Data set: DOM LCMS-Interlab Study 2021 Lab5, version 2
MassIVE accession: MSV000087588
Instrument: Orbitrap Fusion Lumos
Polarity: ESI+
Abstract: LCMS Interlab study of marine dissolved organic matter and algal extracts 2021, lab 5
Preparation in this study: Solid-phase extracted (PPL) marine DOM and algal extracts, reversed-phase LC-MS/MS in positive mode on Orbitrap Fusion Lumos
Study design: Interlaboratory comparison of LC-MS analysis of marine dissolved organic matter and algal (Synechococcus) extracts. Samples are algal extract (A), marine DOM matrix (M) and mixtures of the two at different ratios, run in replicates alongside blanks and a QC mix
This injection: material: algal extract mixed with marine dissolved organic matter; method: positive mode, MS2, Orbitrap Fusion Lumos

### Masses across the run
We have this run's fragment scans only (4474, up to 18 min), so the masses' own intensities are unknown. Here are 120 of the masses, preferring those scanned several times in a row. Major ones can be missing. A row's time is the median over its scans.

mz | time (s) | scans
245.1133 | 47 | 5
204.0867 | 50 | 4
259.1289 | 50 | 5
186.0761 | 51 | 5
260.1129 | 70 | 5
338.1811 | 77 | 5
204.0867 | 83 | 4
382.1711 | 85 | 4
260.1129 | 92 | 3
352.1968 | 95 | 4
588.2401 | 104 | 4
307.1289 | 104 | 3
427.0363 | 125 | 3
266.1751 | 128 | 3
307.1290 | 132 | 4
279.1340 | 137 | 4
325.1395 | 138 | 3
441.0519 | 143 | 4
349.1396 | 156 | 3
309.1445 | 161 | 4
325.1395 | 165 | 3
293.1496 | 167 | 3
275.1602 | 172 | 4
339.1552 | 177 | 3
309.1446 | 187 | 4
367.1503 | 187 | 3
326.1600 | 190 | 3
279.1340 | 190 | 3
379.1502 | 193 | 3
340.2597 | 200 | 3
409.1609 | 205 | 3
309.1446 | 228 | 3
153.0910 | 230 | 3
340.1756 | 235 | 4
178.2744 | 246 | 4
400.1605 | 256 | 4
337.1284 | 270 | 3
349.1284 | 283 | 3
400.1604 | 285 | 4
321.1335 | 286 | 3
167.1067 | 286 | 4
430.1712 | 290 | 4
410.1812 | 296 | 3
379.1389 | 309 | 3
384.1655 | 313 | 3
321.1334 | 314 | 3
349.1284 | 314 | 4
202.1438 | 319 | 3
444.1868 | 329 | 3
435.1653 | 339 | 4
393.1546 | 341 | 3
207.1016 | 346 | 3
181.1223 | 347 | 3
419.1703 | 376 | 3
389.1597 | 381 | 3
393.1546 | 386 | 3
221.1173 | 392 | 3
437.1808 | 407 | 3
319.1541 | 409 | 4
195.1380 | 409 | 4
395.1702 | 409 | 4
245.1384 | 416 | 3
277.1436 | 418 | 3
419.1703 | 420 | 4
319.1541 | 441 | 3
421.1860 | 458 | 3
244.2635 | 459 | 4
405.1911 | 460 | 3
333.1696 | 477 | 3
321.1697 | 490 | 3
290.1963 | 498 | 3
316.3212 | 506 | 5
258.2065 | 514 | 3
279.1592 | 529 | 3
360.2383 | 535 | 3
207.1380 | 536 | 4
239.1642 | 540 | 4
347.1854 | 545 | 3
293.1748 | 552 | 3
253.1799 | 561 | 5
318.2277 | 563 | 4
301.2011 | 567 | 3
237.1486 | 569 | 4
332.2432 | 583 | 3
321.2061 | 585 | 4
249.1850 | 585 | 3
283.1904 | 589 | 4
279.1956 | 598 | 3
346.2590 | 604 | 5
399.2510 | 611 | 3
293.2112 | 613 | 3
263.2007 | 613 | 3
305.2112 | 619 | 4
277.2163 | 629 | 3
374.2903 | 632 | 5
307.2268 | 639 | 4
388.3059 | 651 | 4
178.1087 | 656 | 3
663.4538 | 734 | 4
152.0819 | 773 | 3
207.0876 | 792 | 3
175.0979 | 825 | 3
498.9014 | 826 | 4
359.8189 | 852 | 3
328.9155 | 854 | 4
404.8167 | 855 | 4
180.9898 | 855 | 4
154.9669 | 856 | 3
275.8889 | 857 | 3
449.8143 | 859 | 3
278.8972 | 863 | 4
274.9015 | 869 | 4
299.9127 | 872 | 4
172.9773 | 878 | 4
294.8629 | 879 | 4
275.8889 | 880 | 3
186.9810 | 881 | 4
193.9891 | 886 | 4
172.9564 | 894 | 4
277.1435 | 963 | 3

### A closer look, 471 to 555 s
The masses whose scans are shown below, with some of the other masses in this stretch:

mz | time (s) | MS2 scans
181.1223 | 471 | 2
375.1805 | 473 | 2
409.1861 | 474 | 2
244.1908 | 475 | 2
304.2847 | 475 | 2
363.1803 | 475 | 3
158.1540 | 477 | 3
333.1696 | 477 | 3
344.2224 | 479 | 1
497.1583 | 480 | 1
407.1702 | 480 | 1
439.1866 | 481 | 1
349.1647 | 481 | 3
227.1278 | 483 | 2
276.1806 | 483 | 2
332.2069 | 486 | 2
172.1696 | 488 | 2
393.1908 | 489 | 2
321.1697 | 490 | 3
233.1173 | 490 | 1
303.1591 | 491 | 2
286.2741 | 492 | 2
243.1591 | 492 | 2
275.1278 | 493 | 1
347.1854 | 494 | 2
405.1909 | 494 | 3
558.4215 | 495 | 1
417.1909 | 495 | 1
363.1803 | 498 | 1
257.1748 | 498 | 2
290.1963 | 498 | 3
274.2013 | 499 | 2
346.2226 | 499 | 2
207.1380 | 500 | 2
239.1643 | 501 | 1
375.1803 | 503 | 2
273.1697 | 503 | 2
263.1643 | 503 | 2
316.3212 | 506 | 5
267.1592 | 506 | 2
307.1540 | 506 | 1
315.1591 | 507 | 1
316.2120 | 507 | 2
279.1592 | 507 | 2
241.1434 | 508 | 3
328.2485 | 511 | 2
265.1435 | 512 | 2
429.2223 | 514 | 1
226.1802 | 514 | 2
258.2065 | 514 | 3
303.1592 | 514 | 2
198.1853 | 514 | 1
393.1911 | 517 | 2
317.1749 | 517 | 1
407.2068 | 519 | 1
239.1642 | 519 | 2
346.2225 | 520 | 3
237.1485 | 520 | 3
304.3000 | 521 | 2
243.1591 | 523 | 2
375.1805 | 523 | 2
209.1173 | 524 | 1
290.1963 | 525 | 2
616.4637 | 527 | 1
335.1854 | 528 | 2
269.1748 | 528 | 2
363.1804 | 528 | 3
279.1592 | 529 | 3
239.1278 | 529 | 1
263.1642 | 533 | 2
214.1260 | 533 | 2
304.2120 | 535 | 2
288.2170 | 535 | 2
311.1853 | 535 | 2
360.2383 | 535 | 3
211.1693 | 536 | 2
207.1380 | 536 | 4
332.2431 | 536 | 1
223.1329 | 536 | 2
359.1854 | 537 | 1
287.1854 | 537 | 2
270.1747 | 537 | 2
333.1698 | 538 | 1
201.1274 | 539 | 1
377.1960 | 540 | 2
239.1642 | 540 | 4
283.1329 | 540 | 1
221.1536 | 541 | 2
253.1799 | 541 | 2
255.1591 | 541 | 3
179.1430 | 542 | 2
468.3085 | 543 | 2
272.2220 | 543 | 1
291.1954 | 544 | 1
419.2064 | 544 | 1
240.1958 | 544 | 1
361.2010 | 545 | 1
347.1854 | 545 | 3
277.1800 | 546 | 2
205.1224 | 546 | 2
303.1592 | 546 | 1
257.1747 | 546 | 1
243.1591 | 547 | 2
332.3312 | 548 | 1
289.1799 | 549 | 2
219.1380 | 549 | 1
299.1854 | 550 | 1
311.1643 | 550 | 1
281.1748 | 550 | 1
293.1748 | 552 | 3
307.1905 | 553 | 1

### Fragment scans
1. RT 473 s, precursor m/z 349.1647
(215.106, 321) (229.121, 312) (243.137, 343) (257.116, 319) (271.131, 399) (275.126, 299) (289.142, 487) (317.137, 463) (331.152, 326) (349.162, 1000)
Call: Composition C19H25O6+; not identified further.

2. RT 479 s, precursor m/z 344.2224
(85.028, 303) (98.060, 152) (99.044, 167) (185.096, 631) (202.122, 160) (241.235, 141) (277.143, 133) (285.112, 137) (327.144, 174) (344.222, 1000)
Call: Best ion formula, uncertain: C21H30NO3+. Confidence 0.52.
Fragment ions: m/z 85.028 C4H5O2+; m/z 98.060 C5H8NO+; m/z 99.044 C5H7O2+; m/z 185.096 C13H13O+ (loss of C8H17NO2); m/z 202.122 C13H16NO+ (loss of C8H14O2); m/z 344.222 C21H30NO3+ (precursor)

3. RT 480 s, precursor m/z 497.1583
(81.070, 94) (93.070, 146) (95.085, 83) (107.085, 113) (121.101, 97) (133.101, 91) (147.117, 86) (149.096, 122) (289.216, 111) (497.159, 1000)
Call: Small ions: 149.096 C10H13O+, 147.117 C11H15+, 133.101 C10H13+, 121.101 C9H13+, 107.085 C8H11+, 95.085 C7H11+, 93.070 C7H9+, 81.070 C6H9+. No confident formula. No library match.

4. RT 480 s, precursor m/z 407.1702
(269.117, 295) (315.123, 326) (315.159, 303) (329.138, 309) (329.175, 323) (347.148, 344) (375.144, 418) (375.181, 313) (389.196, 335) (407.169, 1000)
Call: Likely formula C21H26O8 ([M+H]+, ion C21H27O8+). Confidence 0.86. Class: Prenol lipids.
Structure candidates for C21H26O8 [M+H]+, most likely first: 0.10 Ailantinol A, COC(=O)C(C)C1CC(=O)OC2CC3C(C)=CC(=O)C(O)C3(C)C3C(=O)OCC213; 0.04 COC(=O)CC1C(C)C(=O)OC2CC3C(C)=CC(=O)C(O)C3(C)C3C(=O)OCC213; 0.86 not listed
Fragment ions: m/z 269.117 C17H17O3+ (loss of C4H10O5); m/z 315.123 C18H19O5+ (loss of C3H8O3); m/z 315.159 C19H23O4+ (loss of C2H4O4); m/z 329.138 C19H21O5+ (loss of C2H6O3); m/z 329.175 C20H25O4+ (loss of CH2O4); m/z 347.148 C19H23O6+ (loss of C2H4O2); m/z 375.144 C20H23O7+ (loss of CH4O); m/z 407.169 C21H27O8+ (precursor)

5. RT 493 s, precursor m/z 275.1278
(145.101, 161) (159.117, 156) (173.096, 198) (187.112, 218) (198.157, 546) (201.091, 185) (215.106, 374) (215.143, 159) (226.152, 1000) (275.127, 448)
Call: Composition C16H19O4+; not identified further. Confidence 1.00.
Fragment ions: m/z 145.101 C11H13+ (loss of C5H6O4); m/z 159.117 C12H15+ (loss of C4H4O4); m/z 173.096 C12H13O+ (loss of C4H6O3); m/z 187.112 C13H15O+ (loss of C3H4O3); m/z 201.091 C13H13O2+ (loss of C3H6O2); m/z 215.106 C14H15O2+ (loss of C2H4O2); m/z 275.127 C16H19O4+ (precursor)

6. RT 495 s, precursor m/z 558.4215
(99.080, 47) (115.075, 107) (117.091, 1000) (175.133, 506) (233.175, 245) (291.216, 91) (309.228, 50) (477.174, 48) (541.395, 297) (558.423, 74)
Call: Tentatively PPG (9), CC(O)COC(C)COC(C)COC(C)COC(C)COC(C)COC(C)COC(C)COC(C)CO or a related isomer (C27H56O10, [M+NH4]+). Confidence 0.56.
Structure candidates for C27H56O10 [M+NH4]+, most likely first: 0.47 PPG (9), CC(O)COC(C)COC(C)COC(C)COC(C)COC(C)COC(C)COC(C)COC(C)CO; 0.53 not listed
Fragment ions: m/z 99.080 C6H11O+; m/z 115.075 C6H11O2+; m/z 117.091 C6H13O2+; m/z 175.133 C9H19O3+; m/z 233.175 C12H25O4+; m/z 291.216 C15H31O5+; m/z 309.228 C15H33O6+; m/z 541.395 C27H57O10+ (loss of NH3); m/z 558.423 C27H60NO10+ (precursor)

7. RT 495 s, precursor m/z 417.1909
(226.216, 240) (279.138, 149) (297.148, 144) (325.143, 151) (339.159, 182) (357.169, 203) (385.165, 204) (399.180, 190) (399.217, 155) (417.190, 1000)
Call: Likely formula C23H28O7 ([M+H]+, ion C23H29O7+). Confidence 0.84.
Fragment ions: m/z 279.138 C19H19O2+ (loss of C4H10O5); m/z 297.148 C19H21O3+ (loss of C4H8O4); m/z 325.143 C20H21O4+ (loss of C3H8O3); m/z 339.159 C21H23O4+ (loss of C2H6O3); m/z 357.169 C21H25O5+ (loss of C2H4O2); m/z 385.165 C22H25O6+ (loss of CH4O); m/z 399.180 C23H27O6+ (loss of H2O); m/z 417.190 C23H29O7+ (precursor)

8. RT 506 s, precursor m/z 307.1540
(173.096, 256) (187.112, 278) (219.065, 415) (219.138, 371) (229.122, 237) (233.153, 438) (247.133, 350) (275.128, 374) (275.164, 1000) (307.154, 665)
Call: Likely formula C17H22O5 ([M+H]+, ion C17H23O5+). Confidence 0.76.
Fragment ions: m/z 173.096 C12H13O+ (loss of C5H10O4); m/z 187.112 C13H15O+ (loss of C4H8O4); m/z 219.065 C12H11O4+ (loss of C5H12O); m/z 219.138 C14H19O2+ (loss of C3H4O3); m/z 229.122 C15H17O2+ (loss of C2H6O3); m/z 233.153 C15H21O2+ (loss of C2H2O3); m/z 247.133 C15H19O3+ (loss of C2H4O2); m/z 275.128 C16H19O4+ (loss of CH4O); m/z 307.154 C17H23O5+ (precursor)

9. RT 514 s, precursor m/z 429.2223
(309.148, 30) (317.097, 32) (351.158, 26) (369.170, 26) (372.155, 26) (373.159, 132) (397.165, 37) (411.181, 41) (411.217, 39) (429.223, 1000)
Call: Precursor loses C4H8 to 373.159. No confident formula. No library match.

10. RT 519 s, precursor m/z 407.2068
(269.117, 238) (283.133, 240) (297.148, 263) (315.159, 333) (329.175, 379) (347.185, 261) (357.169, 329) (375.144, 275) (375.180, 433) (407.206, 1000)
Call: Likely formula C22H30O7 ([M+H]+, ion C22H31O7+). Confidence 0.86.
Fragment ions: m/z 297.148 C19H21O3+; m/z 315.159 C19H23O4+ (loss of C3H8O3); m/z 329.175 C20H25O4+ (loss of C2H6O3); m/z 347.185 C20H27O5+ (loss of C2H4O2); m/z 357.169 C21H25O5+; m/z 375.180 C21H27O6+ (loss of CH4O); m/z 407.206 C22H31O7+ (precursor)

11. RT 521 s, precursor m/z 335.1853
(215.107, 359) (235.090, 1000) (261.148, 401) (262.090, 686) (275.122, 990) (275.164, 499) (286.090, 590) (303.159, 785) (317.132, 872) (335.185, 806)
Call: Best ion formula, uncertain: C19H27O5+. Confidence 0.75.
Fragment ions: m/z 215.107 C14H15O2+ (loss of C5H12O3); m/z 261.148 C16H21O3+ (loss of C3H6O2); m/z 275.164 C17H23O3+ (loss of C2H4O2); m/z 303.159 C18H23O4+ (loss of CH4O); m/z 335.185 C19H27O5+ (precursor)

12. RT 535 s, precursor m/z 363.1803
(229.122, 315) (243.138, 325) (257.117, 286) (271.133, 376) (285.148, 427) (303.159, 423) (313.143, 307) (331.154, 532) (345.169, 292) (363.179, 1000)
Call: Likely formula C20H26O6 ([M+H]+, ion C20H27O6+). Confidence 0.80.
Fragment ions: m/z 229.122 C15H17O2+ (loss of C5H10O4); m/z 243.138 C16H19O2+ (loss of C4H8O4); m/z 257.117 C16H17O3+ (loss of C4H10O3); m/z 271.133 C17H19O3+ (loss of C3H8O3); m/z 285.148 C18H21O3+ (loss of C2H6O3); m/z 303.159 C18H23O4+ (loss of C2H4O2); m/z 313.143 C19H21O4+; m/z 331.154 C19H23O5+ (loss of CH4O); m/z 345.169 C20H25O5+ (loss of H2O); m/z 363.179 C20H27O6+ (precursor)

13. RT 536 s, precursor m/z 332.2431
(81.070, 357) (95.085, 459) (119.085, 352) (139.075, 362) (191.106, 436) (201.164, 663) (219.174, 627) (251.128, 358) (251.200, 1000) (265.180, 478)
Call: Likely formula C17H30O5 ([M+NH4]+, ion C17H34NO5+). Confidence 0.98.
Fragment ions: m/z 81.070 C6H9+; m/z 95.085 C7H11+; m/z 119.085 C9H11+; m/z 139.075 C8H11O2+; m/z 201.164 C15H21+; m/z 219.174 C15H23O+; m/z 251.200 C16H27O2+; m/z 265.180 C16H25O3+

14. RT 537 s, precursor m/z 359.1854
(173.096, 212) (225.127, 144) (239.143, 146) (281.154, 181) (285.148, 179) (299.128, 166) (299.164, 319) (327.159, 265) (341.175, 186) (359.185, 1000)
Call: Composition C21H27O5+; not identified further. Confidence 1.00.
Fragment ions: m/z 173.096 C12H13O+ (loss of C9H14O4); m/z 225.127 C16H17O+ (loss of C5H10O4); m/z 239.143 C17H19O+ (loss of C4H8O4); m/z 281.154 C19H21O2+ (loss of C2H6O3); m/z 285.148 C18H21O3+ (loss of C3H6O2); m/z 299.128 C18H19O4+ (loss of C3H8O); m/z 299.164 C19H23O3+ (loss of C2H4O2); m/z 327.159 C20H23O4+ (loss of CH4O); m/z 341.175 C21H25O4+ (loss of H2O); m/z 359.185 C21H27O5+ (precursor)

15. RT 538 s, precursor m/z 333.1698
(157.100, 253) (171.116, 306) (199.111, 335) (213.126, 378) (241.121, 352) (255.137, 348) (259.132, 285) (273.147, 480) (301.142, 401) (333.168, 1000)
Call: Composition C19H25O5+; not identified further. Confidence 1.00.
Fragment ions: m/z 157.100 C12H13+ (loss of C7H12O5); m/z 171.116 C13H15+ (loss of C6H10O5); m/z 199.111 C14H15O+ (loss of C5H10O4); m/z 213.126 C15H17O+ (loss of C4H8O4); m/z 241.121 C16H17O2+ (loss of C3H8O3); m/z 255.137 C17H19O2+ (loss of C2H6O3); m/z 259.132 C16H19O3+ (loss of C3H6O2); m/z 273.147 C17H21O3+ (loss of C2H4O2); m/z 301.142 C18H21O4+ (loss of CH4O); m/z 333.168 C19H25O5+ (precursor)

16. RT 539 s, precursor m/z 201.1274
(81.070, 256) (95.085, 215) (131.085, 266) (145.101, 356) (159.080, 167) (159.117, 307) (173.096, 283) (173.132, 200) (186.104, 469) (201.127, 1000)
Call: Composition C14H17O+; not identified further. Confidence 1.00.
Fragment ions: m/z 81.070 C6H9+ (loss of C8H8O); m/z 95.085 C7H11+ (loss of C7H6O); m/z 131.085 C10H11+ (loss of C4H6O); m/z 145.101 C11H13+ (loss of C3H4O); m/z 159.080 C11H11O+ (loss of C3H6); m/z 159.117 C12H15+ (loss of C2H2O); m/z 173.096 C12H13O+ (loss of C2H4); m/z 173.132 C13H17+ (loss of CO); m/z 186.104 C13H14O+•; m/z 201.127 C14H17O+ (precursor)

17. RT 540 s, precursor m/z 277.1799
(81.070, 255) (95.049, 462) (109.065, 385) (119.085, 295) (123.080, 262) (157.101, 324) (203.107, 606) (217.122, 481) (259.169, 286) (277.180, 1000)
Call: Composition C17H25O3+; not identified further. Confidence 1.00.
Fragment ions: m/z 81.070 C6H9+ (loss of C11H16O3); m/z 95.049 C6H7O+ (loss of C11H18O2); m/z 109.065 C7H9O+ (loss of C10H16O2); m/z 119.085 C9H11+ (loss of C8H14O3); m/z 123.080 C8H11O+ (loss of C9H14O2); m/z 157.101 C12H13+ (loss of C5H12O3); m/z 203.107 C13H15O2+ (loss of C4H10O); m/z 217.122 C14H17O2+ (loss of C3H8O); m/z 259.169 C17H23O2+ (loss of H2O); m/z 277.180 C17H25O3+ (precursor)

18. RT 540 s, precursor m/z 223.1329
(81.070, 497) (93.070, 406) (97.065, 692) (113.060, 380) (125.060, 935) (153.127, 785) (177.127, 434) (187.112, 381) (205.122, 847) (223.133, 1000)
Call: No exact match. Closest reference: 2-(6-hydroxy-6-methyloctyl)-2H-furan-5-one, CCC(C)(O)CCCCCC1C=CC(=O)O1 ([M+H-H2O]+ 209.1536), shifted by +13.9793 (+O -H2). (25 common, 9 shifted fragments) Ion formula C13H19O3+. The link is tentative.
Fragment ions: m/z 81.070 C6H9+ (loss of C7H10O3); m/z 93.070 C7H9+ (loss of C6H10O3); m/z 97.065 C6H9O+ (loss of C7H10O2); m/z 113.060 C6H9O2+ (loss of C7H10O); m/z 125.060 C7H9O2+ (loss of C6H10O); m/z 177.127 C12H17O+ (loss of CH2O2); m/z 187.112 C13H15O+ (loss of 2 H2O); m/z 205.122 C13H17O2+ (loss of H2O); m/z 223.133 C13H19O3+ (precursor)

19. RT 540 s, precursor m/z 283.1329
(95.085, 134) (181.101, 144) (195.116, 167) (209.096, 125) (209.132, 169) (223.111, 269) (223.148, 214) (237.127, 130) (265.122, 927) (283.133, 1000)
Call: Composition C18H19O3+; not identified further. Confidence 1.00.
Fragment ions: m/z 95.085 C7H11+ (loss of C11H8O3); m/z 181.101 C14H13+ (loss of C4H6O3); m/z 195.116 C15H15+ (loss of C3H4O3); m/z 209.096 C15H13O+ (loss of C3H6O2); m/z 209.132 C16H17+ (loss of C2H2O3); m/z 223.111 C16H15O+ (loss of C2H4O2); m/z 237.127 C17H17O+ (loss of CH2O2); m/z 265.122 C18H17O2+ (loss of H2O); m/z 283.133 C18H19O3+ (precursor)

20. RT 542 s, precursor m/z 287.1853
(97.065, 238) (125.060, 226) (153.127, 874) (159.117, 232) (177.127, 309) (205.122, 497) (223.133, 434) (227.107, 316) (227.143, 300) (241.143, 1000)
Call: Likely formula C15H26O5 ([M+H]+, ion C15H27O5+). Confidence 0.95.
Fragment ions: m/z 97.065 C6H9O+ (loss of C9H18O4); m/z 125.060 C7H9O2+ (loss of C8H18O3); m/z 153.127 C10H17O+ (loss of C5H10O4); m/z 159.117 C12H15+; m/z 177.127 C12H17O+; m/z 205.122 C13H17O2+; m/z 223.133 C13H19O3+; m/z 241.143 C13H21O4+ (loss of C2H6O)

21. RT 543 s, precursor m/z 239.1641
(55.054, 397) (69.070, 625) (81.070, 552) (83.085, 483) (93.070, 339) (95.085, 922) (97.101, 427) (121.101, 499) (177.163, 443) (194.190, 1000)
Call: Composition C14H23O3+; not identified further. Confidence 0.98.
Fragment ions: m/z 55.054 C4H7+ (loss of C10H16O3); m/z 69.070 C5H9+ (loss of C9H14O3); m/z 81.070 C6H9+ (loss of C8H14O3); m/z 83.085 C6H11+ (loss of C8H12O3); m/z 93.070 C7H9+ (loss of C7H14O3); m/z 95.085 C7H11+ (loss of C7H12O3); m/z 97.101 C7H13+ (loss of C7H10O3); m/z 121.101 C9H13+ (loss of C5H10O3); m/z 177.163 C13H21+ (loss of CH2O3)

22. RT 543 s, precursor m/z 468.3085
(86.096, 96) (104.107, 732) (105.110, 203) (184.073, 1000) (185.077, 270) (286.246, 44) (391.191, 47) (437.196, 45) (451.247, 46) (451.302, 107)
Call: LPC 14:0, C22H46NO7P, [M+H]+; lysophosphatidylcholine by its class-specific fragments.
Fragment ions: m/z 86.096 C5H12N+; m/z 104.107 C5H14NO+; m/z 184.073 C5H15NO4P+

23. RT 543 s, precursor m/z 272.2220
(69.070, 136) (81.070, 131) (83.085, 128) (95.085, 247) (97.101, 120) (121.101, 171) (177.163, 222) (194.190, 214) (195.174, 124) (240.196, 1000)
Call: Composition C15H30NO3+; not identified further. Confidence 1.00.
Fragment ions: m/z 69.070 C5H9+; m/z 81.070 C6H9+ (loss of C9H21NO3); m/z 83.085 C6H11+ (loss of C9H19NO3); m/z 95.085 C7H11+ (loss of C8H19NO3); m/z 97.101 C7H13+ (loss of C8H17NO3); m/z 121.101 C9H13+; m/z 177.163 C13H21+; m/z 194.190 C13H24N+ (loss of C2H6O3); m/z 195.174 C13H23O+ (loss of C2H7NO2); m/z 240.196 C14H26NO2+ (loss of CH4O)

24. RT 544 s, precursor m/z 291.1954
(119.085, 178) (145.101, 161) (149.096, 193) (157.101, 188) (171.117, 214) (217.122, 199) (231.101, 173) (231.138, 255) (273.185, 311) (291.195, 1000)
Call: Composition C18H27O3+; not identified further. Confidence 1.00.
Fragment ions: m/z 119.085 C9H11+ (loss of C9H16O3); m/z 145.101 C11H13+ (loss of C7H14O3); m/z 149.096 C10H13O+ (loss of C8H14O2); m/z 157.101 C12H13+ (loss of C6H14O3); m/z 171.117 C13H15+ (loss of C5H12O3); m/z 217.122 C14H17O2+ (loss of C4H10O); m/z 231.138 C15H19O2+ (loss of C3H8O); m/z 273.185 C18H25O2+ (loss of H2O); m/z 291.195 C18H27O3+ (precursor)

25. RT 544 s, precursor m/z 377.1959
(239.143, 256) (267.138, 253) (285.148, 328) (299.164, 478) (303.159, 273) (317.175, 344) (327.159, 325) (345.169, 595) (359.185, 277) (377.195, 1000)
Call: Likely formula C21H28O6 ([M+H]+, ion C21H29O6+). Confidence 0.86.
Fragment ions: m/z 239.143 C17H19O+ (loss of C4H10O5); m/z 267.138 C18H19O2+; m/z 285.148 C18H21O3+ (loss of C3H8O3); m/z 299.164 C19H23O3+ (loss of C2H6O3); m/z 303.159 C18H23O4+ (loss of C3H6O2); m/z 317.175 C19H25O4+ (loss of C2H4O2); m/z 327.159 C20H23O4+; m/z 345.169 C20H25O5+ (loss of CH4O); m/z 359.185 C21H27O5+ (loss of H2O); m/z 377.195 C21H29O6+ (precursor)

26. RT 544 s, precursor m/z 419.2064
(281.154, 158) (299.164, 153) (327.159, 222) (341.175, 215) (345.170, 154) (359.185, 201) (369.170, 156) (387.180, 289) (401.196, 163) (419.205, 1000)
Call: Composition C23H31O7+; not identified further. Confidence 0.99.
Fragment ions: m/z 281.154 C19H21O2+ (loss of C4H10O5); m/z 299.164 C19H23O3+ (loss of C4H8O4); m/z 327.159 C20H23O4+ (loss of C3H8O3); m/z 341.175 C21H25O4+ (loss of C2H6O3); m/z 345.170 C20H25O5+ (loss of C3H6O2); m/z 359.185 C21H27O5+ (loss of C2H4O2); m/z 369.170 C22H25O5+; m/z 387.180 C22H27O6+ (loss of CH4O); m/z 401.196 C23H29O6+ (loss of H2O); m/z 419.205 C23H31O7+ (precursor)

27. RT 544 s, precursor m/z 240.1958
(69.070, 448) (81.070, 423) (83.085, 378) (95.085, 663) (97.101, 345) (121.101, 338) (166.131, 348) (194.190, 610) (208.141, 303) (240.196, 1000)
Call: Composition C14H26NO2+; not identified further. Confidence 0.99.
Fragment ions: m/z 69.070 C5H9+ (loss of C9H17NO2); m/z 81.070 C6H9+ (loss of C8H17NO2); m/z 83.085 C6H11+ (loss of C8H15NO2); m/z 95.085 C7H11+ (loss of C7H15NO2); m/z 97.101 C7H13+ (loss of C7H13NO2); m/z 121.101 C9H13+ (loss of C5H13NO2); m/z 194.190 C13H24N+ (loss of CH2O2); m/z 240.196 C14H26NO2+ (precursor)

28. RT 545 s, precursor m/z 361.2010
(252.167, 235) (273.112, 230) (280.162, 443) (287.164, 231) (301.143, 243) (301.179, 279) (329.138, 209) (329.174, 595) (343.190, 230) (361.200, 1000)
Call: Composition C21H29O5+; not identified further. Confidence 0.95.
Fragment ions: m/z 273.112 C16H17O4+ (loss of C5H12O); m/z 287.164 C18H23O3+ (loss of C3H6O2); m/z 301.143 C18H21O4+ (loss of C3H8O); m/z 301.179 C19H25O3+ (loss of C2H4O2); m/z 329.174 C20H25O4+ (loss of CH4O); m/z 343.190 C21H27O4+ (loss of H2O); m/z 361.200 C21H29O5+ (precursor)

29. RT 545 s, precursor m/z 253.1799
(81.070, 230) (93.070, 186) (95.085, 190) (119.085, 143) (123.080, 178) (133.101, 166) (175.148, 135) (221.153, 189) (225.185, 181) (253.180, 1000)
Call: Composition C15H25O3+; not identified further. Confidence 1.00.
Fragment ions: m/z 81.070 C6H9+ (loss of C9H16O3); m/z 93.070 C7H9+ (loss of C8H16O3); m/z 95.085 C7H11+ (loss of C8H14O3); m/z 119.085 C9H11+ (loss of C6H14O3); m/z 123.080 C8H11O+ (loss of C7H14O2); m/z 133.101 C10H13+ (loss of C5H12O3); m/z 175.148 C13H19+ (loss of C2H6O3); m/z 221.153 C14H21O2+ (loss of CH4O); m/z 225.185 C14H25O2+ (loss of CO); m/z 253.180 C15H25O3+ (precursor)

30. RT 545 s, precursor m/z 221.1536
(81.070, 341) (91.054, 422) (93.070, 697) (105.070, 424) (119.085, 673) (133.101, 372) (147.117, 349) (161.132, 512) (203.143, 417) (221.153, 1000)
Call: Composition C14H21O2+; not identified further. Confidence 1.00.
Fragment ions: m/z 81.070 C6H9+ (loss of C8H12O2); m/z 91.054 C7H7+ (loss of C7H14O2); m/z 93.070 C7H9+ (loss of C7H12O2); m/z 105.070 C8H9+ (loss of C6H12O2); m/z 119.085 C9H11+ (loss of C5H10O2); m/z 133.101 C10H13+ (loss of C4H8O2); m/z 147.117 C11H15+ (loss of C3H6O2); m/z 161.132 C12H17+ (loss of C2H4O2); m/z 203.143 C14H19O+ (loss of H2O); m/z 221.153 C14H21O2+ (precursor)

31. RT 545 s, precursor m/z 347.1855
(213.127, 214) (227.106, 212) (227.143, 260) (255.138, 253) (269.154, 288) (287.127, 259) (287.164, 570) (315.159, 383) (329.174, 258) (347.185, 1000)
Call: Composition C20H27O5+; not identified further. Confidence 1.00.
Fragment ions: m/z 213.127 C15H17O+ (loss of C5H10O4); m/z 227.106 C15H15O2+ (loss of C5H12O3); m/z 227.143 C16H19O+ (loss of C4H8O4); m/z 255.138 C17H19O2+ (loss of C3H8O3); m/z 269.154 C18H21O2+ (loss of C2H6O3); m/z 287.127 C17H19O4+ (loss of C3H8O); m/z 287.164 C18H23O3+ (loss of C2H4O2); m/z 315.159 C19H23O4+ (loss of CH4O); m/z 329.174 C20H25O4+ (loss of H2O); m/z 347.185 C20H27O5+ (precursor)

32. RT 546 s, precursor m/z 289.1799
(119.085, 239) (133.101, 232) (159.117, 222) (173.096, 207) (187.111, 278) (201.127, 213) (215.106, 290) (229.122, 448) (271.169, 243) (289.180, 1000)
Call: Composition C18H25O3+; not identified further. Confidence 0.99.
Fragment ions: m/z 119.085 C9H11+ (loss of C9H14O3); m/z 133.101 C10H13+ (loss of C8H12O3); m/z 159.117 C12H15+ (loss of C6H10O3); m/z 173.096 C12H13O+ (loss of C6H12O2); m/z 187.111 C13H15O+ (loss of C5H10O2); m/z 201.127 C14H17O+ (loss of C4H8O2); m/z 215.106 C14H15O2+ (loss of C4H10O); m/z 229.122 C15H17O2+ (loss of C3H8O); m/z 271.169 C18H23O2+ (loss of H2O); m/z 289.180 C18H25O3+ (precursor)

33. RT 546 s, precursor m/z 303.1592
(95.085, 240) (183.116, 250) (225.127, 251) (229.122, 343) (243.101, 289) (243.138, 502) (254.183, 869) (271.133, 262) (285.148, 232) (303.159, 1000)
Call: Composition C18H23O4+; not identified further. Confidence 0.99.
Fragment ions: m/z 95.085 C7H11+; m/z 183.116 C14H15+ (loss of C4H8O4); m/z 225.127 C16H17O+ (loss of C2H6O3); m/z 229.122 C15H17O2+ (loss of C3H6O2); m/z 243.101 C15H15O3+ (loss of C3H8O); m/z 243.138 C16H19O2+ (loss of C2H4O2); m/z 271.133 C17H19O3+ (loss of CH4O); m/z 285.148 C18H21O3+ (loss of H2O); m/z 303.159 C18H23O4+ (precursor)

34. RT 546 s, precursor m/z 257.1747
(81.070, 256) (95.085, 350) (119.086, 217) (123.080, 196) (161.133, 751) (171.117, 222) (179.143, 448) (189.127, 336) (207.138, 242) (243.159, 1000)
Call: A weak lead: FA 13:2;O2 methyl ester, C14H24O4, [M+H]+. Confidence 0.56.
Fragment ions: m/z 81.070 C6H9+ (loss of C8H16O4); m/z 95.085 C7H11+ (loss of C7H14O4); m/z 119.086 C9H11+; m/z 123.080 C8H11O+ (loss of C6H14O3); m/z 161.133 C12H17+; m/z 171.117 C13H15+; m/z 179.143 C12H19O+ (loss of C2H6O3); m/z 189.127 C13H17O+; m/z 207.138 C13H19O2+; m/z 243.159 C13H23O4+ (loss of CH2)

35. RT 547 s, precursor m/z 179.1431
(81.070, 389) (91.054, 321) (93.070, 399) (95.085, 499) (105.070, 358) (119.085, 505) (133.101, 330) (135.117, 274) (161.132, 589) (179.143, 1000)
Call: Composition C12H19O+; not identified further. Confidence 1.00.
Fragment ions: m/z 81.070 C6H9+ (loss of C6H10O); m/z 91.054 C7H7+ (loss of C5H12O); m/z 93.070 C7H9+ (loss of C5H10O); m/z 95.085 C7H11+ (loss of C5H8O); m/z 105.070 C8H9+ (loss of C4H10O); m/z 119.085 C9H11+ (loss of C3H8O); m/z 133.101 C10H13+ (loss of C2H6O); m/z 135.117 C10H15+ (loss of C2H4O); m/z 161.132 C12H17+ (loss of H2O); m/z 179.143 C12H19O+ (precursor)

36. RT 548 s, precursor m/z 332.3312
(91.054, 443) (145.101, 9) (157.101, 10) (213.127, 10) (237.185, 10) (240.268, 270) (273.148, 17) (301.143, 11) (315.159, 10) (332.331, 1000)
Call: [M]+ of C23H42N: Benzyl-dimethyl-tetradecylammonium, CCCCCCCCCCCCCC[N+](C)(C)Cc1ccccc1, or an isomer much like it. Confidence 0.91. Class: Benzene and substituted derivatives.
Fragment ions: m/z 91.054 C7H7+; m/z 240.268 C16H34N+ (loss of C7H8); m/z 332.331 C23H42N+ (precursor)

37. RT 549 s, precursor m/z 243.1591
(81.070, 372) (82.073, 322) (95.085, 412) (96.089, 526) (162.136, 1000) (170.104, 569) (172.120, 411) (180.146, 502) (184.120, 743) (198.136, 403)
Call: Best ion formula, uncertain: C13H23O4+. Some main peaks are unassigned, so the spectrum may be mixed.

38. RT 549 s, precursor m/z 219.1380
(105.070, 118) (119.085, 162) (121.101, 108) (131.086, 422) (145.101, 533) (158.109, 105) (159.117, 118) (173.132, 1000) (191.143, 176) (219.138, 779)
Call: Composition C14H19O2+; not identified further. Confidence 1.00.
Fragment ions: m/z 105.070 C8H9+ (loss of C6H10O2); m/z 119.085 C9H11+ (loss of C5H8O2); m/z 121.101 C9H13+ (loss of C5H6O2); m/z 131.086 C10H11+ (loss of C4H8O2); m/z 145.101 C11H13+ (loss of C3H6O2); m/z 158.109 C12H14+•; m/z 159.117 C12H15+ (loss of C2H4O2); m/z 173.132 C13H17+ (loss of CH2O2); m/z 191.143 C13H19O+ (loss of CO); m/z 219.138 C14H19O2+ (precursor)

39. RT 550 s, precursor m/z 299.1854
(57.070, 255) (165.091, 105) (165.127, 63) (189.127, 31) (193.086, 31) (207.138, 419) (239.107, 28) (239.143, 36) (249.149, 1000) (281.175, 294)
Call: Composition C16H27O5+; not identified further. Confidence 1.00.
Fragment ions: m/z 57.070 C4H9+; m/z 165.091 C10H13O2+ (loss of C6H14O3); m/z 165.127 C11H17O+ (loss of C5H10O4); m/z 207.138 C13H19O2+ (loss of C3H8O3); m/z 249.149 C15H21O3+; m/z 281.175 C16H25O4+ (loss of H2O)

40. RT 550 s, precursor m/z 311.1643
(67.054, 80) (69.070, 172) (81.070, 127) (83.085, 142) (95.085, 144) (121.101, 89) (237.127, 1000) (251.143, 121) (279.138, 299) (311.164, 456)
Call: Composition C20H23O3+; not identified further. Confidence 0.97.
Fragment ions: m/z 67.054 C5H7+; m/z 69.070 C5H9+; m/z 81.070 C6H9+; m/z 83.085 C6H11+; m/z 95.085 C7H11+; m/z 121.101 C9H13+ (loss of C11H10O3); m/z 237.127 C17H17O+ (loss of C3H6O2); m/z 251.143 C18H19O+ (loss of C2H4O2); m/z 279.138 C19H19O2+ (loss of CH4O); m/z 311.164 C20H23O3+ (precursor)

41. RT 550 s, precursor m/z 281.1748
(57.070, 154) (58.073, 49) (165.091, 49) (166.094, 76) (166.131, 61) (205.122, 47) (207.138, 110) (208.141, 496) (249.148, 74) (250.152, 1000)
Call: Best ion formula, uncertain: C16H25O4+. Some main peaks are unassigned, so the spectrum may be mixed.

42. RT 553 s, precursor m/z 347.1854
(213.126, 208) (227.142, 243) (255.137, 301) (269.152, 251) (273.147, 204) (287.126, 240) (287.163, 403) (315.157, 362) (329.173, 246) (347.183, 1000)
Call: Composition C20H27O5+; not identified further. Confidence 1.00.
Fragment ions: m/z 213.126 C15H17O+ (loss of C5H10O4); m/z 227.142 C16H19O+ (loss of C4H8O4); m/z 255.137 C17H19O2+ (loss of C3H8O3); m/z 347.183 C20H27O5+ (precursor)

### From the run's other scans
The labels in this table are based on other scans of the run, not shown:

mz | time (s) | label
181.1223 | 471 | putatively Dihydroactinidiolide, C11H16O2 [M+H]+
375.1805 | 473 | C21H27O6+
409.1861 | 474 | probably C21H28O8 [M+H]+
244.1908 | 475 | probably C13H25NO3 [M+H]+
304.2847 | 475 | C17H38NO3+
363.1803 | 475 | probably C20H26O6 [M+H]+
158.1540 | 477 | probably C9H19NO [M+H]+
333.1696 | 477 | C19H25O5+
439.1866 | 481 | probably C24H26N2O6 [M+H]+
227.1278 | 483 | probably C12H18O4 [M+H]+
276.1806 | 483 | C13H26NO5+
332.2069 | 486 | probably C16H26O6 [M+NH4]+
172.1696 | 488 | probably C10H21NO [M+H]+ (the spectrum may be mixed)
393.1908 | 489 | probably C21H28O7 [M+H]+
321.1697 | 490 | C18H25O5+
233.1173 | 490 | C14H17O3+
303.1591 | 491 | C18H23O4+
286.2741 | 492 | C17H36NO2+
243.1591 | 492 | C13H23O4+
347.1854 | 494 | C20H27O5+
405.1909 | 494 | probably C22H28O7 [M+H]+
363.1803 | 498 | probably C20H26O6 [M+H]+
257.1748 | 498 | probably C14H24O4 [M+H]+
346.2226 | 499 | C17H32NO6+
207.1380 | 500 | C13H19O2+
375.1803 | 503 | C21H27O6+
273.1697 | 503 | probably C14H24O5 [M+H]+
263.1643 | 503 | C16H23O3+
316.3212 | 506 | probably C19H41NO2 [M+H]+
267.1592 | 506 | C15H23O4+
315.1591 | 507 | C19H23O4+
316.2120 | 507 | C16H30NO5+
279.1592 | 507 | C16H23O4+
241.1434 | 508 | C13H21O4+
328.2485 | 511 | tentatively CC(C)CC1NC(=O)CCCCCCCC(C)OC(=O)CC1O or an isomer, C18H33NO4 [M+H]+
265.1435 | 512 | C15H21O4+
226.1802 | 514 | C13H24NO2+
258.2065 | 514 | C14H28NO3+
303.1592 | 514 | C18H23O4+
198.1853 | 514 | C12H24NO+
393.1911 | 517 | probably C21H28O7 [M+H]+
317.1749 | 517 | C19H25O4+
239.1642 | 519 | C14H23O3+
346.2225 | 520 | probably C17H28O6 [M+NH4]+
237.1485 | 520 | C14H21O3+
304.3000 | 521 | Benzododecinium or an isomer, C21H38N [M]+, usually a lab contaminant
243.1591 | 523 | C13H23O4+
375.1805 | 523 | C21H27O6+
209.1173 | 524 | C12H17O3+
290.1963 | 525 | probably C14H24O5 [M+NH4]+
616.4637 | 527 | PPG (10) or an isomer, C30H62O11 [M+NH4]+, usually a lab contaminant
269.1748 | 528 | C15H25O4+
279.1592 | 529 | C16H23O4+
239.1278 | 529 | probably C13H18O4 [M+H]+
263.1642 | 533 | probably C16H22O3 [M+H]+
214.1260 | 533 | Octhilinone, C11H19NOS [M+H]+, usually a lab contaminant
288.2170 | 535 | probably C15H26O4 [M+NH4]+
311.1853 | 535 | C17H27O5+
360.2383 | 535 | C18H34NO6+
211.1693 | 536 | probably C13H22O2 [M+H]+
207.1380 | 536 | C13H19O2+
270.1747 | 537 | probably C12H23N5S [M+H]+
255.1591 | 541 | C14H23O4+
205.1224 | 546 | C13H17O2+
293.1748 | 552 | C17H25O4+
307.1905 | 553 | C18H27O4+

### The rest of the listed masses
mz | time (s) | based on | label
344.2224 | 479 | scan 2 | tentatively C21H30NO3+
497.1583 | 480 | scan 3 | not assigned
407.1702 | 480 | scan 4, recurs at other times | probably C21H26O8 [M+H]+ (perhaps background, or a peak's tail)
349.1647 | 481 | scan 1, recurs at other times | probably C19H25O6+ (perhaps background, or a peak's tail)
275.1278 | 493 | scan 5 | C16H19O4+
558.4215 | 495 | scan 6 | tentatively PPG (9) or an isomer, C27H56O10 [M+NH4]+, usually a lab contaminant
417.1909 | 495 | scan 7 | probably C23H28O7 [M+H]+
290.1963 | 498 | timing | probably [M+NH4]+ of the molecule that gives 273.1697 (C14H24O5)
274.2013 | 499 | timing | probably [M+NH4]+ of the molecule that gives 257.1748 (C14H24O4)
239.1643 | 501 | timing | probably [M+H-H2O]+ of the molecule that gives 257.1748 (C14H24O4)
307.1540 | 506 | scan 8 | probably C17H22O5 [M+H]+
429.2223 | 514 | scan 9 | not assigned
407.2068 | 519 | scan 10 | probably C22H30O7 [M+H]+
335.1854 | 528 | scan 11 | tentatively C19H27O5+
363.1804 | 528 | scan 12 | probably C20H26O6 [M+H]+
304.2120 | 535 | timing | probably [M+NH4]+ of the molecule that gives 287.1854 (C15H26O5)
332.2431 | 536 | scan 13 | probably C17H30O5 [M+NH4]+
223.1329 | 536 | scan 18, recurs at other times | C13H19O3+ (perhaps background, or a peak's tail)
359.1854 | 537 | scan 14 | C21H27O5+
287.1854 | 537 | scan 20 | probably C15H26O5 [M+H]+
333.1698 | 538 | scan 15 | C19H25O5+
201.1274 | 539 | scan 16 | C14H17O+
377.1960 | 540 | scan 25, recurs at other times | probably C21H28O6 [M+H]+ (perhaps background, or a peak's tail)
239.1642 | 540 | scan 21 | C14H23O3+
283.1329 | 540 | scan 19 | C18H19O3+
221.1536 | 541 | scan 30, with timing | probably [M+H-2H2O]+ of the molecule that gives 257.1747 (tentatively FA 13:2;O2 methyl ester)
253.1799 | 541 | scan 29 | C15H25O3+
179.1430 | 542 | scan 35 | C12H19O+
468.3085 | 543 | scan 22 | LPC 14:0, C22H46NO7P [M+H]+
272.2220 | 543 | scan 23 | C15H30NO3+
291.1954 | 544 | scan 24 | C18H27O3+, in a PEG-type series, so probably a contaminant
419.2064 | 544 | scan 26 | C23H31O7+
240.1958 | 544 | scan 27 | C14H26NO2+
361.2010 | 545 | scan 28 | C21H29O5+
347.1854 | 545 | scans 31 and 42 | C20H27O5+
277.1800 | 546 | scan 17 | C17H25O3+
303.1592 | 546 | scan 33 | C18H23O4+
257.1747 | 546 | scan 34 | tentatively FA 13:2;O2 methyl ester, C14H24O4 [M+H]+
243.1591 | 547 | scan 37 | tentatively C13H23O4+ (the spectrum may be mixed)
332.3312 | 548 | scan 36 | Benzyl-dimethyl-tetradecylammonium or an isomer, C23H42N [M]+, usually a lab contaminant
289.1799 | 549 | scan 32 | C18H25O3+
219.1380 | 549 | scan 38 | C14H19O2+
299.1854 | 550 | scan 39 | C16H27O5+
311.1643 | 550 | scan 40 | C20H23O3+
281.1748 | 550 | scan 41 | tentatively C16H25O4+ (the spectrum may be mixed)

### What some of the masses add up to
- At 498 s, 3 masses probably come from one molecule, C14H24O4: 257.1748 [M+H]+, 274.2013 [M+NH4]+ and 239.1643 [M+H-H2O]+.
- At 503 s, 2 masses probably come from one molecule, C14H24O5: 273.1697 [M+H]+ and 290.1963 [M+NH4]+.
- At 537 s, 2 masses probably come from one molecule, C15H26O5: 287.1854 [M+H]+ and 304.2120 [M+NH4]+.
- At 546 s, 2 masses probably come from one molecule, tentatively FA 13:2;O2 methyl ester (C14H24O4): 257.1747 [M+H]+ and 221.1536 [M+H-2H2O]+.